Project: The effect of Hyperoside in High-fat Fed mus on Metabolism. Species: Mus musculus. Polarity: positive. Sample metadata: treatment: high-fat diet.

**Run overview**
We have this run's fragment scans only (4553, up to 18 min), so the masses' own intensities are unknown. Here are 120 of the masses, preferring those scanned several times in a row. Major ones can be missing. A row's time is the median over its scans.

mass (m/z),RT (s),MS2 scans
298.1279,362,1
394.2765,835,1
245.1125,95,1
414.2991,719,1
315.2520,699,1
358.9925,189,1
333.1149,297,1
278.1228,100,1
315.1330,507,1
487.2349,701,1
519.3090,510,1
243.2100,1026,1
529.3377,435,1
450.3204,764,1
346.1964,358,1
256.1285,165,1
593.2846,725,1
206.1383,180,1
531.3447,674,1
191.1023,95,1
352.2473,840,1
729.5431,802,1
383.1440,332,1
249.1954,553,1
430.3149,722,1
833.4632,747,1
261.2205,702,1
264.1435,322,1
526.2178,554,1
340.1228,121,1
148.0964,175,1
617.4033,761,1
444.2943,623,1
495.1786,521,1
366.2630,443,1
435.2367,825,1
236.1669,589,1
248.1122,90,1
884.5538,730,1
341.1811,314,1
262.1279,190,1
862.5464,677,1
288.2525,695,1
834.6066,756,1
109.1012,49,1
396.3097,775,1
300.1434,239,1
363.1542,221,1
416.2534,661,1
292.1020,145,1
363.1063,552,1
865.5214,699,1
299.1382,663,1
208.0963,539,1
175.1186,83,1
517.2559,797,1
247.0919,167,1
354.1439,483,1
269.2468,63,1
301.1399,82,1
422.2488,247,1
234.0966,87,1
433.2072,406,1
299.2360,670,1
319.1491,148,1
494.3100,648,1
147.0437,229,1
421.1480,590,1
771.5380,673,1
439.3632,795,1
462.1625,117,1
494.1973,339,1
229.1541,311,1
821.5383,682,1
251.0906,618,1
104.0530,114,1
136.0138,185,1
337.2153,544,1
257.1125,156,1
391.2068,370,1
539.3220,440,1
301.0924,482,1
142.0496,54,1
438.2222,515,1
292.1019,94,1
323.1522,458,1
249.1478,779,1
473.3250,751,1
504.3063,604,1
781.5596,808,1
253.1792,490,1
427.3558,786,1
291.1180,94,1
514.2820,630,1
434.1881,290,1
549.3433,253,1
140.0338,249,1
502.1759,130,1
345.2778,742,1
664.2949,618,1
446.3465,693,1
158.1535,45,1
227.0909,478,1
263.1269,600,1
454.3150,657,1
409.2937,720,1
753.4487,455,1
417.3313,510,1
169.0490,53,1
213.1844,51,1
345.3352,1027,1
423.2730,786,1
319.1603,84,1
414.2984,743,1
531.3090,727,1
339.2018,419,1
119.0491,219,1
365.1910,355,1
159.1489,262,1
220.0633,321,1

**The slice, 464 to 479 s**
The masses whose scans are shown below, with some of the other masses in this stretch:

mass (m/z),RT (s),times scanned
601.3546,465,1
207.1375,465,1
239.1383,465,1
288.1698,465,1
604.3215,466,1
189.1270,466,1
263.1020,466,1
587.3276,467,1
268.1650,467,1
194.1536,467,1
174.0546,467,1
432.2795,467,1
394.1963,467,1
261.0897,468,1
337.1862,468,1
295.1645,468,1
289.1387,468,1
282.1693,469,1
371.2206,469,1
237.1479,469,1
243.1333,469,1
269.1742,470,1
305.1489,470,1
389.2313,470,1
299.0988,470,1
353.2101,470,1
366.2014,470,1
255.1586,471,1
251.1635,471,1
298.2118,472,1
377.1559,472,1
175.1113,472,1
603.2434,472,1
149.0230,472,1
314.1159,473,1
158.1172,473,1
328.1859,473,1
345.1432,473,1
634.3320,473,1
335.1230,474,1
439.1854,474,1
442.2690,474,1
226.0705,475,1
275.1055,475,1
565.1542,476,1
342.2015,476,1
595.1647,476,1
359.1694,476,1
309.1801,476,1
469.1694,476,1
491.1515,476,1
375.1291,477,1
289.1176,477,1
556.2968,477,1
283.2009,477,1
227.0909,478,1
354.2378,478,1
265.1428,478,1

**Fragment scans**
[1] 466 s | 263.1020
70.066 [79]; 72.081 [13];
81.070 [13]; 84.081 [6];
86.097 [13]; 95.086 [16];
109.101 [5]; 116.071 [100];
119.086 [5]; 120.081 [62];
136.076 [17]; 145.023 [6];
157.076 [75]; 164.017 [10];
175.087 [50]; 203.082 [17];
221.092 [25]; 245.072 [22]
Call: Ion formula C13H15N2O4+; adduct and structure open.
Chance of each structure for C13H14N2O4 [M+H]+: 0.15 CC(=O)N1C(C(=O)O)CC2(O)c3ccccc3NC12; 0.85 none of these
Fragment ions: 70.066 = C4H8N+; 72.081 = C4H10N+; 81.070 = C6H9+; 84.081 = C5H10N+; 95.086 = C7H11+; 116.071 = C5H10NO2+; 119.086 = C9H11+; 120.081 = C8H10N+; 136.076 = C8H10NO+; 157.076 = C10H9N2+; 175.087 = C10H11N2O+ (C3H4O3 lost); 203.082 = C11H11N2O2+ (C2H4O2 lost); 221.092 = C11H13N2O3+ (C2H2O lost)

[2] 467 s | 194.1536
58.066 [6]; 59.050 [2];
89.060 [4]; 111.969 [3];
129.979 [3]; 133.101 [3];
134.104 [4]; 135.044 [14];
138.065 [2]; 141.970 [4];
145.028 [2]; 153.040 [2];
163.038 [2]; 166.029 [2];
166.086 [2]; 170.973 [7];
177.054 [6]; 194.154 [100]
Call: Tentative composition C12H20NO+. The call may need more than this one scan.

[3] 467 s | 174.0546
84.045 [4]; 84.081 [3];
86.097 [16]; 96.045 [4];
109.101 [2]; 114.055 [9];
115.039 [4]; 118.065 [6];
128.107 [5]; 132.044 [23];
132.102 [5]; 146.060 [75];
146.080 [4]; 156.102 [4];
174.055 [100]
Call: Ion formula C10H8NO2+; adduct and structure open.
Chance of each structure: 0.09 N-Phenylmaleimide, O=C1C=CC(=O)N1c1ccccc1 as [M+H]+; 0.06 (2-oxo-2,3-dihydro-1H-indol-3-yl)acetic acid, O=C(O)CC1C(O)=Nc2ccccc21 as [M+H-H2O]+; 0.85 none of these
Fragment ions: 118.065 = C8H8N+ (C2O2 lost); 132.044 = C8H6NO+ (C2H2O lost); 146.060 = C9H8NO+ (CO lost); 174.055 = C10H8NO2+ precursor

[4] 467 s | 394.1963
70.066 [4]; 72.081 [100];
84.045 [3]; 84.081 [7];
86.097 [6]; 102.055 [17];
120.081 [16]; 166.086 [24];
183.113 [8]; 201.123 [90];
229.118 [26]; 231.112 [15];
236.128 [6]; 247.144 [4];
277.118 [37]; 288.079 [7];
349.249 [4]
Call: Tentatively Val-Glu-Phe, CC(C)C(N)C(=O)NC(CCC(=O)O)C(=O)NC(Cc1ccccc1)C(=O)O or a related isomer (C19H27N3O6, [M+H]+).
Fragment ions: 70.066 = C4H8N+; 72.081 = C4H10N+; 84.081 = C5H10N+; 86.097 = C5H12N+; 102.055 = C4H8NO2+; 120.081 = C8H10N+; 166.086 = C9H12NO2+; 183.113 = C9H15N2O2+; 201.123 = C9H17N2O3+; 229.118 = C10H17N2O4+; 231.112 = C13H15N2O2+; 236.128 = C13H18NO3+; 247.144 = C14H19N2O2+; 277.118 = C14H17N2O4+

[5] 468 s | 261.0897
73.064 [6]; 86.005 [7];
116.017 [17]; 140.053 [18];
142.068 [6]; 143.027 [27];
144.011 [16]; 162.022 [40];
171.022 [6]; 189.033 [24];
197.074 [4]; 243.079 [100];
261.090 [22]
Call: Likely formula C10H16N2O4S ([M+H]+, ion C10H17N2O4S+).
Fragment ions: 73.064 = C4H9O+; 86.005 = C3H4NS+; 116.017 = C4H6NOS+; 140.053 = C7H10NS+; 142.068 = C7H12NS+; 143.027 = C5H7N2OS+; 144.011 = C5H6NO2S+; 162.022 = C5H8NO3S+ (C5H9NO lost); 171.022 = C6H7N2O2S+ (C4H10O2 lost); 189.033 = C6H9N2O3S+ (C4H8O lost); 243.079 = C10H15N2O3S+ (H2O lost); 261.090 = C10H17N2O4S+ precursor

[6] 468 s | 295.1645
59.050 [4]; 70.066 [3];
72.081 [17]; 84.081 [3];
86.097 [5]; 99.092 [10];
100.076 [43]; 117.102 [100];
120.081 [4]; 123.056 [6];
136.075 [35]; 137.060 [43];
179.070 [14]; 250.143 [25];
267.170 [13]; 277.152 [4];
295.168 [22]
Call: Ion formula C15H23N2O4+; adduct and structure open. Class: Phenols.
Fragment ions: 72.081 = C4H10N+; 86.097 = C5H12N+; 99.092 = C5H11N2+; 100.076 = C5H10NO+; 117.102 = C5H13N2O+; 123.056 = C6H7N2O+; 136.075 = C8H10NO+; 137.060 = C8H9O2+; 179.070 = C10H11O3+; 250.143 = C14H20NO3+ (CH3NO lost); 267.170 = C14H23N2O3+ (CO lost); 295.168 = C15H23N2O4+ precursor

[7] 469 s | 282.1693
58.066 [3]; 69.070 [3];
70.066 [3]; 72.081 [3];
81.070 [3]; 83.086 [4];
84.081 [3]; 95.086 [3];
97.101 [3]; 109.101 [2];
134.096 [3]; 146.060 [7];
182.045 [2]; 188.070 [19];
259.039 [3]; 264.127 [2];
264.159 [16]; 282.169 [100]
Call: Ion formula C15H24NO4+; adduct and structure open.
Fragment ions: 58.066 = C3H8N+; 69.070 = C5H9+; 70.066 = C4H8N+; 72.081 = C4H10N+; 81.070 = C6H9+; 83.086 = C6H11+; 84.081 = C5H10N+; 95.086 = C7H11+; 97.101 = C7H13+; 109.101 = C8H13+; 134.096 = C9H12N+; 146.060 = C9H8NO+; 182.045 = C8H8NO4+; 264.159 = C15H22NO3+ (H2O lost); 282.169 = C15H24NO4+ precursor

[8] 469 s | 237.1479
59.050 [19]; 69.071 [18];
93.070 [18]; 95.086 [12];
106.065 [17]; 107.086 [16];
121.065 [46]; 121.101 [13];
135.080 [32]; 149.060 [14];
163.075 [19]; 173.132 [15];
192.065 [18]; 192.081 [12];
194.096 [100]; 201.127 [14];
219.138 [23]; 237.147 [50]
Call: Likely formula C14H20O3 ([M+H]+, ion C14H21O3+).
Fragment ions: 59.050 = C3H7O+; 69.071 = C5H9+; 93.070 = C7H9+; 95.086 = C7H11+; 107.086 = C8H11+; 121.065 = C8H9O+; 121.101 = C9H13+; 135.080 = C9H11O+; 149.060 = C9H9O2+ (C5H12O lost); 163.075 = C10H11O2+ (C4H10O lost); 173.132 = C13H17+ (CH2O2 + H2O lost); 201.127 = C14H17O+ (2 H2O lost); 219.138 = C14H19O2+ (H2O lost); 237.147 = C14H21O3+ precursor

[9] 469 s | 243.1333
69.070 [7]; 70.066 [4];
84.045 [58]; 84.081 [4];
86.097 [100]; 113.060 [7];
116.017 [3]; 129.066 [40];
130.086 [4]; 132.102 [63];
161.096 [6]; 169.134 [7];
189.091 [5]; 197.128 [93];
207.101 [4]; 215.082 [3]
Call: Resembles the [M+H]+ spectrum of Pyroglutamylvaline (CC(C)C(NC(=O)C1CCC(=O)N1)C(=O)O, m/z 229.1183); the precursor differs by +CH2. That gives C11H18N2O4 ([M+H]+). Suggests one more CH2 (methylated form or homolog). The link is tentative.
Fragment ions: 69.070 = C5H9+; 70.066 = C4H8N+; 84.045 = C4H6NO+; 84.081 = C5H10N+; 86.097 = C5H12N+; 129.066 = C5H9N2O2+; 130.086 = C6H12NO2+; 132.102 = C6H14NO2+; 169.134 = C9H17N2O+ (C2H2O3 lost); 197.128 = C10H17N2O2+ (CH2O2 lost)

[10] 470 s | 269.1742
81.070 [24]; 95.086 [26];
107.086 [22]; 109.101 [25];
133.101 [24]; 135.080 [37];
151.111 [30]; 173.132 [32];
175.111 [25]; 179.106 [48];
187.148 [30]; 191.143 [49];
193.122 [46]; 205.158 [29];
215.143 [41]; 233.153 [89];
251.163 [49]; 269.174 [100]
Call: Likely formula C15H24O4 ([M+H]+, ion C15H25O4+).
Chance of each structure for C15H24O4 [M+H]+: 0.10 Deoxydihydro-artemisinin, CC1CCC2C(C)C(O)OC3OC4(C)CCC1C32O4; 0.03 CC1CCC2C(C)COC3OC4(C)CCC1C32OO4; 0.87 none of these
Fragment ions: 81.070 = C6H9+; 95.086 = C7H11+; 107.086 = C8H11+; 109.101 = C8H13+; 133.101 = C10H13+; 135.080 = C9H11O+; 151.111 = C10H15O+; 173.132 = C13H17+; 175.111 = C12H15O+; 179.106 = C11H15O2+ (C4H10O2 lost); 187.148 = C14H19+; 191.143 = C13H19O+ (C2H6O3 lost); 193.122 = C12H17O2+ (C3H8O2 lost); 205.158 = C14H21O+ (CH2O2 + H2O lost); 215.143 = C15H19O+ (3 H2O lost); 233.153 = C15H21O2+ (2 H2O lost); 251.163 = C15H23O3+ (H2O lost); 269.174 = C15H25O4+ precursor

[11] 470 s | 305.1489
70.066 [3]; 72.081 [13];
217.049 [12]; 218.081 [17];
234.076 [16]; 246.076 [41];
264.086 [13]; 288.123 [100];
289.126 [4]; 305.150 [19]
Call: Ion formula C16H21N2O4+; adduct and structure open.
Fragment ions: 72.081 = C4H10N+; 217.049 = C12H9O4+ (C4H12N2 lost); 218.081 = C12H12NO3+ (C4H9NO lost); 234.076 = C12H12NO4+ (C4H9N lost); 246.076 = C13H12NO4+ (C3H9N lost); 288.123 = C16H18NO4+ (NH3 lost); 305.150 = C16H21N2O4+ precursor

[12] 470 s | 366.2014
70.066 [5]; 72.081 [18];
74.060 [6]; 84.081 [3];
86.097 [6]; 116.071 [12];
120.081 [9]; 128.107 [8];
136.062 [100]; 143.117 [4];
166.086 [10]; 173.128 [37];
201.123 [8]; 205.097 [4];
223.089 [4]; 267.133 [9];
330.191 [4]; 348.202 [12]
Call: Likely formula C18H27N3O5 ([M+H]+, ion C18H28N3O5+).

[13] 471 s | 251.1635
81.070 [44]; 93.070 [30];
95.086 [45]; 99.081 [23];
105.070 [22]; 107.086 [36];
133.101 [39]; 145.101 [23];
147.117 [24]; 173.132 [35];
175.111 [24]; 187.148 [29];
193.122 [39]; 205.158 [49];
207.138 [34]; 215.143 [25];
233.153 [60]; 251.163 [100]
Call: Appears at about the same time as scan 10, and the two masses fit one molecule, C15H24O4, as [M+H]+ there and [M+H-H2O]+ here. That would make the ion C15H23O3+.
Fragment ions: 81.070 = C6H9+; 93.070 = C7H9+; 95.086 = C7H11+; 99.081 = C6H11O+; 105.070 = C8H9+; 107.086 = C8H11+; 133.101 = C10H13+; 145.101 = C11H13+; 147.117 = C11H15+; 173.132 = C13H17+ (C2H6O3 lost); 175.111 = C12H15O+ (C3H8O2 lost); 187.148 = C14H19+ (CH2O2 + H2O lost); 193.122 = C12H17O2+ (C3H6O lost); 205.158 = C14H21O+ (CH2O2 lost); 207.138 = C13H19O2+ (C2H4O lost); 215.143 = C15H19O+ (2 H2O lost); 233.153 = C15H21O2+ (H2O lost); 251.163 = C15H23O3+ precursor

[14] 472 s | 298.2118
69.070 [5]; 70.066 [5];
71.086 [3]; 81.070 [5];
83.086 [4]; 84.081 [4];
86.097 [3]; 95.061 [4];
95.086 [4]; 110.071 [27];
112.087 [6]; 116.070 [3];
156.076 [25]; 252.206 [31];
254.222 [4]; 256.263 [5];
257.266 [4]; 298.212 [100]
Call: Level 3: related to the [M+H]+ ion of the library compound, CCCCCCCCC(=O)NC(Cc1c[nH]cn1)C(=O)O, with +H2 (+2.0157 Da). Ion C15H28N3O3+, neutral C15H27N3O3. The formula is firmer than the structure.
Fragment ions: 70.066 = C4H8N+; 81.070 = C6H9+; 83.086 = C6H11+; 84.081 = C5H10N+; 86.097 = C5H12N+; 95.061 = C5H7N2+; 110.071 = C5H8N3+; 112.087 = C5H10N3+; 116.070 = C5H10NO2+; 156.076 = C6H10N3O2+; 252.206 = C14H26N3O+ (CH2O2 lost); 254.222 = C14H28N3O+ (CO2 lost); 298.212 = C15H28N3O3+ precursor

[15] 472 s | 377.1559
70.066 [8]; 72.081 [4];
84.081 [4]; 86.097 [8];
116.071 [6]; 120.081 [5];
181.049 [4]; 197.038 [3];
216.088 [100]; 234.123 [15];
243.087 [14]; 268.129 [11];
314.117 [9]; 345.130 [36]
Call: Neutral losses: CH4O to 345.130. Small ions: 120.081 C8H10N+, 116.071 C5H10NO2+, 86.097 C5H12N+. No confident formula. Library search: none.

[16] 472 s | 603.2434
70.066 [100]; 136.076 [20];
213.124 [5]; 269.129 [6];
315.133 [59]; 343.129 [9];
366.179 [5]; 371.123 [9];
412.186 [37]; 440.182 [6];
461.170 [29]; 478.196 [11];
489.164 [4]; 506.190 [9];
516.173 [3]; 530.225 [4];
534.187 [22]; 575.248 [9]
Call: Likely formula C32H34N4O8 ([M+H]+, ion C32H35N4O8+).
Fragment ions: 70.066 = C4H8N+; 136.076 = C8H10NO+; 213.124 = C10H17N2O3+; 269.129 = C16H17N2O2+; 315.133 = C17H19N2O4+; 343.129 = C18H19N2O5+; 371.123 = C19H19N2O6+; 412.186 = C22H26N3O5+; 461.170 = C26H25N2O6+; 478.196 = C26H28N3O6+; 534.187 = C28H28N3O8+ (C4H7N lost); 575.248 = C31H35N4O7+ (CO lost)

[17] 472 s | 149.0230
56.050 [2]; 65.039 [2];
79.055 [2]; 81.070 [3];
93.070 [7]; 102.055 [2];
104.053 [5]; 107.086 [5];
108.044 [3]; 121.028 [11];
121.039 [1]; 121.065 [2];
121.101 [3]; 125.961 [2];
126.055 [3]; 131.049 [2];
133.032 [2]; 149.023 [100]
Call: Ion formula C8H5O3+; adduct and structure open.

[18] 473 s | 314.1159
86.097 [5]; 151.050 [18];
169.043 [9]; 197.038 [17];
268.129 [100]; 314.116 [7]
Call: Best formula C13H19N3O4S as [M+H]+; not identified further.
Fragment ions: 86.097 = C5H12N+; 151.050 = C7H7N2O2+; 169.043 = C7H9N2OS+; 197.038 = C8H9N2O2S+; 268.129 = C12H18N3O4+ (CH2S lost); 314.116 = C13H20N3O4S+ precursor

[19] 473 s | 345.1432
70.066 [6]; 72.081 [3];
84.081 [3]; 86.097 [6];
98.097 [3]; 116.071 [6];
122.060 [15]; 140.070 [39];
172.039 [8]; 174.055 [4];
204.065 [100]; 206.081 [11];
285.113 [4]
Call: Candidate ion formulas, none certain: C18H21N2O5+, score 0.55. The first would be C18H20N2O5 as [M+H]+. Assuming C18H21N2O5+: fragments: 285.113 C17H17O4+, 206.081 C11H12NO3+, 204.065 C11H10NO3+, 174.055 C10H8NO2+, 172.039 C10H6NO2+, 140.070 C7H10NO2+, 122.060 C7H8NO+, 116.071 C5H10NO2+, 86.097 C5H12N+, 70.066 C4H8N+. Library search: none.

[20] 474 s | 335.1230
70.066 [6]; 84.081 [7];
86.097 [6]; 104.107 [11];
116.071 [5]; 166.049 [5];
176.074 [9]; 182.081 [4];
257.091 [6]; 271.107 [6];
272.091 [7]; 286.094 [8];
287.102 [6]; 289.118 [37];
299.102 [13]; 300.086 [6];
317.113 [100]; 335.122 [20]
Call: Likely formula C16H18N2O6 ([M+H]+, ion C16H19N2O6+).
Fragment ions: 70.066 = C4H8N+; 84.081 = C5H10N+; 86.097 = C5H12N+; 116.071 = C5H10NO2+; 166.049 = C8H8NO3+; 182.081 = C9H12NO3+; 257.091 = C14H13N2O3+ (C2H6O3 lost); 271.107 = C15H15N2O3+ (CH2O2 + H2O lost); 287.102 = C15H15N2O4+ (CH4O2 lost); 289.118 = C15H17N2O4+ (CH2O2 lost); 299.102 = C16H15N2O4+ (2 H2O lost); 300.086 = C16H14NO5+ (H2O + NH3 lost); 317.113 = C16H17N2O5+ (H2O lost); 335.122 = C16H19N2O6+ precursor

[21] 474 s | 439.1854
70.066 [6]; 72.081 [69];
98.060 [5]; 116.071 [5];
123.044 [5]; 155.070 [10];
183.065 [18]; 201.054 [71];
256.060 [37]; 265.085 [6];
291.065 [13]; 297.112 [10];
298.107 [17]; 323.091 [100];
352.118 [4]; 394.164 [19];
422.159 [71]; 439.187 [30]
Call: Ion formula C24H27N2O6+; adduct and structure open.
Fragment ions: 70.066 = C4H8N+; 72.081 = C4H10N+; 98.060 = C5H8NO+; 116.071 = C5H10NO2+; 123.044 = C7H7O2+; 155.070 = C8H11O3+; 183.065 = C9H11O4+; 201.054 = C12H9O3+; 256.060 = C14H10NO4+; 265.085 = C17H13O3+; 291.065 = C18H11O4+; 297.112 = C18H17O4+; 298.107 = C17H16NO4+; 323.091 = C19H15O5+; 352.118 = C20H18NO5+ (C4H9NO lost); 394.164 = C23H24NO5+ (CH3NO lost); 422.159 = C24H24NO6+ (NH3 lost); 439.187 = C24H27N2O6+ precursor

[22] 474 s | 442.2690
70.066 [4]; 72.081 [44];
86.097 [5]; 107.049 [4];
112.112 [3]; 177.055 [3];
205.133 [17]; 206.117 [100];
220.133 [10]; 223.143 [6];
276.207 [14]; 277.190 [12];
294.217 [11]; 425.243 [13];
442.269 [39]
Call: Likely formula C25H35N3O4 ([M+H]+, ion C25H36N3O4+).
Chance of each structure for C25H35N3O4 [M+H]+: 0.17 NCCCCN(CCCNC(=O)CCc1ccc(O)cc1)C(=O)CCc1ccc(O)cc1 (in silico); 0.03 O=C(CCc1ccc(O)cc1)NCCCCNCCCNC(=O)CCc1ccc(O)cc1 (in silico); 0.80 none of these
Fragment ions: 70.066 = C4H8N+; 72.081 = C4H10N+; 86.097 = C5H12N+; 205.133 = C12H17N2O+; 206.117 = C12H16NO2+; 220.133 = C13H18NO2+; 223.143 = C12H19N2O2+; 276.207 = C16H26N3O+; 277.190 = C16H25N2O2+; 294.217 = C16H28N3O2+; 425.243 = C25H33N2O4+ (NH3 lost); 442.269 = C25H36N3O4+ precursor

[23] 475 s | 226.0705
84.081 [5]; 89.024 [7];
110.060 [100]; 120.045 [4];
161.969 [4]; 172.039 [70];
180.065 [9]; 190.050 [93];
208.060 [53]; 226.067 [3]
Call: Likely formula C10H11NO5 ([M+H]+, ion C10H12NO5+).
Chance of each structure for C10H11NO5 [M+H]+: 0.18 O=C(O)CC(O)C(=O)Nc1ccccc1O (in silico); 0.82 none of these
Fragment ions: 89.024 = C3H5O3+; 110.060 = C6H8NO+; 120.045 = C7H6NO+; 172.039 = C10H6NO2+ (3 H2O lost); 180.065 = C9H10NO3+ (CH2O2 lost); 190.050 = C10H8NO3+ (2 H2O lost); 208.060 = C10H10NO4+ (H2O lost)

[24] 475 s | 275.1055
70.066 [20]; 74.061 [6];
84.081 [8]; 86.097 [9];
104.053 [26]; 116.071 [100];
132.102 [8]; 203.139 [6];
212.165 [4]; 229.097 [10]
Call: Likely formula C11H18N2O4S ([M+H]+, ion C11H19N2O4S+).
Chance of each structure for C11H18N2O4S [M+H]+: 0.23 CSCCC(NC=O)C(=O)N1CCCC1C(=O)O (in silico); 0.77 none of these
Fragment ions: 70.066 = C4H8N+; 74.061 = C3H8NO+; 84.081 = C5H10N+; 86.097 = C5H12N+; 104.053 = C4H10NS+; 116.071 = C5H10NO2+; 132.102 = C6H14NO2+; 203.139 = C9H19N2O3+ (C2OS lost)

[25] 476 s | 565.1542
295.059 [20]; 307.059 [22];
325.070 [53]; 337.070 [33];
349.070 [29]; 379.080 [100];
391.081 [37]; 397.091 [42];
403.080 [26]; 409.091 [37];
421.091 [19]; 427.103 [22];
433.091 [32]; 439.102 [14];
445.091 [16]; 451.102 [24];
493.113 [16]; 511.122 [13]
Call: Putatively Isoschaftoside (C26H28O14, [M+H]+): O=c1cc(-c2ccc(O)cc2)oc2c(C3OC(CO)C(O)C(O)C3O)c(O)c(C3OCC(O)C(O)C3O)c(O)c12 Could also be Schaftoside (O=c1cc(-c2ccc(O)cc2)oc2c(C3OCC(O)C(O)C3O)c(O)c(C3OC(CO)C(O)C(O)C3O)c(O)c12).
Fragment ions: 295.059 = C17H11O5+; 307.059 = C18H11O5+; 325.070 = C18H13O6+; 337.070 = C19H13O6+; 397.091 = C21H17O8+; 403.080 = C23H15O7+; 421.091 = C23H17O8+; 427.103 = C22H19O9+; 433.091 = C24H17O8+; 439.102 = C23H19O9+; 451.102 = C24H19O9+; 493.113 = C26H21O10+; 511.122 = C26H23O11+ (3 H2O lost)

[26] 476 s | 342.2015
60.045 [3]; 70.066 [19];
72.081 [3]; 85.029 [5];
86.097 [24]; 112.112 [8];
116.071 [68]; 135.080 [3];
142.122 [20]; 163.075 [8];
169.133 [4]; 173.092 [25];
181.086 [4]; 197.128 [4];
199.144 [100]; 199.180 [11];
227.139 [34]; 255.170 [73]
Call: Likely formula C16H27N3O5 ([M+H]+, ion C16H28N3O5+).
Fragment ions: 70.066 = C4H8N+; 85.029 = C4H5O2+; 86.097 = C5H12N+; 112.112 = C7H14N+; 116.071 = C5H10NO2+; 142.122 = C8H16NO+; 163.075 = C10H11O2+; 173.092 = C7H13N2O3+; 181.086 = C10H13O3+; 199.144 = C10H19N2O2+; 199.180 = C11H23N2O+; 227.139 = C11H19N2O3+; 255.170 = C13H23N2O3+ (C3H5NO2 lost)

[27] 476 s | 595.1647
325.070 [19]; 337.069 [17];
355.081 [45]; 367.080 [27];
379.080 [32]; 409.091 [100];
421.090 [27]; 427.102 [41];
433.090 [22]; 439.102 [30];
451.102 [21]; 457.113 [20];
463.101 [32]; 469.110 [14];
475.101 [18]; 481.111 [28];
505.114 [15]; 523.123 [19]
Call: Ion formula C27H31O15+; adduct and structure open.
Fragment ions: 325.070 = C18H13O6+; 355.081 = C19H15O7+; 367.080 = C20H15O7+; 427.102 = C22H19O9+; 433.090 = C24H17O8+; 451.102 = C24H19O9+; 457.113 = C23H21O10+; 463.101 = C25H19O9+; 475.101 = C26H19O9+; 481.111 = C25H21O10+; 523.123 = C27H23O11+

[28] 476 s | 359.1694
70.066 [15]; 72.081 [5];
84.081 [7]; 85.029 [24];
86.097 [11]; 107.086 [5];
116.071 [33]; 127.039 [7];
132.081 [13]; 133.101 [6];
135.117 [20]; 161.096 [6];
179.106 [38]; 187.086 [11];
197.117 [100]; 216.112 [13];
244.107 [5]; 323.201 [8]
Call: Neutral losses: C6H10O5 to 197.117, C6H12O6 to 179.106. Small ions: 135.117 C10H15+, 133.101 C10H13+, 132.081 C9H10N+, 127.039 C6H7O3+, 116.071 C5H10NO2+, 107.086 C8H11+, 86.097 C5H12N+, 85.029 C4H5O2+, 84.081 C5H10N+. No confident formula. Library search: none.

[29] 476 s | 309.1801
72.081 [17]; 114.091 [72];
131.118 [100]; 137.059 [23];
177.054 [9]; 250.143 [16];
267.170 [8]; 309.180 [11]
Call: Ion formula C16H25N2O4+; adduct and structure open. Class: Phenols.
Fragment ions: 72.081 = C4H10N+; 114.091 = C6H12NO+; 131.118 = C6H15N2O+; 137.059 = C8H9O2+; 177.054 = C10H9O3+; 250.143 = C14H20NO3+ (C2H5NO lost); 267.170 = C14H23N2O3+ (C2H2O lost); 309.180 = C16H25N2O4+ precursor

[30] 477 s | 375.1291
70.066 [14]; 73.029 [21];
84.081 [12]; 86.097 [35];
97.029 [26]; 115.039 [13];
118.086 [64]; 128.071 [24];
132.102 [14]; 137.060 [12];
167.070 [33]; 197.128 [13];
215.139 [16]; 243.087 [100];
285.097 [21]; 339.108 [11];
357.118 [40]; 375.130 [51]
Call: Tentative composition C17H19N4O6+.
Chance of each structure for C17H18N4O6 [M+H]+: 0.28 Vitamin B2 aldehyde, Cc1cc2nc3c(=O)[nH]c(=O)nc-3n(CC(O)C(O)C(O)C=O)c2cc1C; 0.12 Cc1cc2nc3c(=O)[nH]c(=O)nc-3n(CC3OC(O)C(O)C3O)c2cc1C; 0.05 1-(a-ribofuranosyl)-lumichrome, Cc1cc2nc3c(=O)[nH]c(=O)n(C4OC(CO)C(O)C4O)c3nc2cc1C; 0.55 none of these
Fragment ions: 70.066 = C4H8N+; 73.029 = C3H5O2+; 84.081 = C5H10N+; 86.097 = C5H12N+; 97.029 = C5H5O2+; 115.039 = C5H7O3+; 118.086 = C5H12NO2+; 128.071 = C6H10NO2+; 137.060 = C8H9O2+; 167.070 = C9H11O3+; 243.087 = C12H11N4O2+; 285.097 = C14H13N4O3+ (C3H6O3 lost); 339.108 = C17H15N4O4+ (2 H2O lost); 357.118 = C17H17N4O5+ (H2O lost); 375.130 = C17H19N4O6+ precursor

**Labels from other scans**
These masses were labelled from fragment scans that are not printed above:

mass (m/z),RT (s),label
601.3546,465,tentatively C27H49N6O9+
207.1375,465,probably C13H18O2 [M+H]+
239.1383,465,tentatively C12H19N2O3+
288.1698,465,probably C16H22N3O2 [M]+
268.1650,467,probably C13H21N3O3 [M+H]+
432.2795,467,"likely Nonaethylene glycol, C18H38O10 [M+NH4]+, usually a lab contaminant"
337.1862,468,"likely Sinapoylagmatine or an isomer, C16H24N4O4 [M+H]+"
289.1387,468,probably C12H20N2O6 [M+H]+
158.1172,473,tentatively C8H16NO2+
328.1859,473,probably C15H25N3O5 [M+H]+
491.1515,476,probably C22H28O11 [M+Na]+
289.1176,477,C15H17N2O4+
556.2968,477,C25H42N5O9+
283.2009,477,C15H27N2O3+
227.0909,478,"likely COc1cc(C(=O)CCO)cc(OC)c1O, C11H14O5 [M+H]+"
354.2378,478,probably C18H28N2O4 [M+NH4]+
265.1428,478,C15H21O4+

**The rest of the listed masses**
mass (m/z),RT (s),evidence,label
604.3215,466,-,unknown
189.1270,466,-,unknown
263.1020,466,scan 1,C13H15N2O4+
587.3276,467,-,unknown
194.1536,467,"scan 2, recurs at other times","tentatively C12H20NO+ (perhaps background, or a peak's tail)"
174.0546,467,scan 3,C10H8NO2+
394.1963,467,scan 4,"tentatively Val-Glu-Phe or an isomer, C19H27N3O6 [M+H]+"
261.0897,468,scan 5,probably C10H16N2O4S [M+H]+
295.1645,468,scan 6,C15H23N2O4+
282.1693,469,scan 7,C15H24NO4+
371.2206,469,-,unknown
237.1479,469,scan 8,probably C14H20O3 [M+H]+
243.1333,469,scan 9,probably C11H18N2O4 [M+H]+
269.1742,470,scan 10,probably C15H24O4 [M+H]+
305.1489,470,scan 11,C16H21N2O4+
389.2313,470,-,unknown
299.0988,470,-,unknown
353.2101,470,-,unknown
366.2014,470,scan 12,probably C18H27N3O5 [M+H]+
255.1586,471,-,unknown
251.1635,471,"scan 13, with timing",probably [M+H-H2O]+ of the molecule that gives 269.1742 (C15H24O4)
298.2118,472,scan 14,probably C15H27N3O3 [M+H]+
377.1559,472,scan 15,unknown
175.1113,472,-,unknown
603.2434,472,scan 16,probably C32H34N4O8 [M+H]+
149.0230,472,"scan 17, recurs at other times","probably C8H5O3+ (perhaps background, or a peak's tail)"
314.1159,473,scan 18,probably C13H19N3O4S [M+H]+
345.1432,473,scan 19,unknown
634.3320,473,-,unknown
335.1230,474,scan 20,probably C16H18N2O6 [M+H]+
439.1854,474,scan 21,C24H27N2O6+
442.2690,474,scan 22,probably C25H35N3O4 [M+H]+
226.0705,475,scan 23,probably C10H11NO5 [M+H]+
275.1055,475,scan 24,probably C11H18N2O4S [M+H]+
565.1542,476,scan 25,"putatively Isoschaftoside or an isomer, C26H28O14 [M+H]+"
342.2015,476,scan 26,probably C16H27N3O5 [M+H]+
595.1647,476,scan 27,C27H31O15+
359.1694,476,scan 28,unknown
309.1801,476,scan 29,C16H25N2O4+
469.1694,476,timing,probably [M+H]+ of the molecule that gives 491.1515 (C22H28O11)
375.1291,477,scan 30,tentatively C17H19N4O6+

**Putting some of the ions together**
- At 470 s, 2 masses probably come from one molecule, C15H24O4: 269.1742 [M+H]+ and 251.1635 [M+H-H2O]+.
- At 476 s, 2 masses probably come from one molecule, C22H28O11: 491.1515 [M+Na]+ and 469.1694 [M+H]+.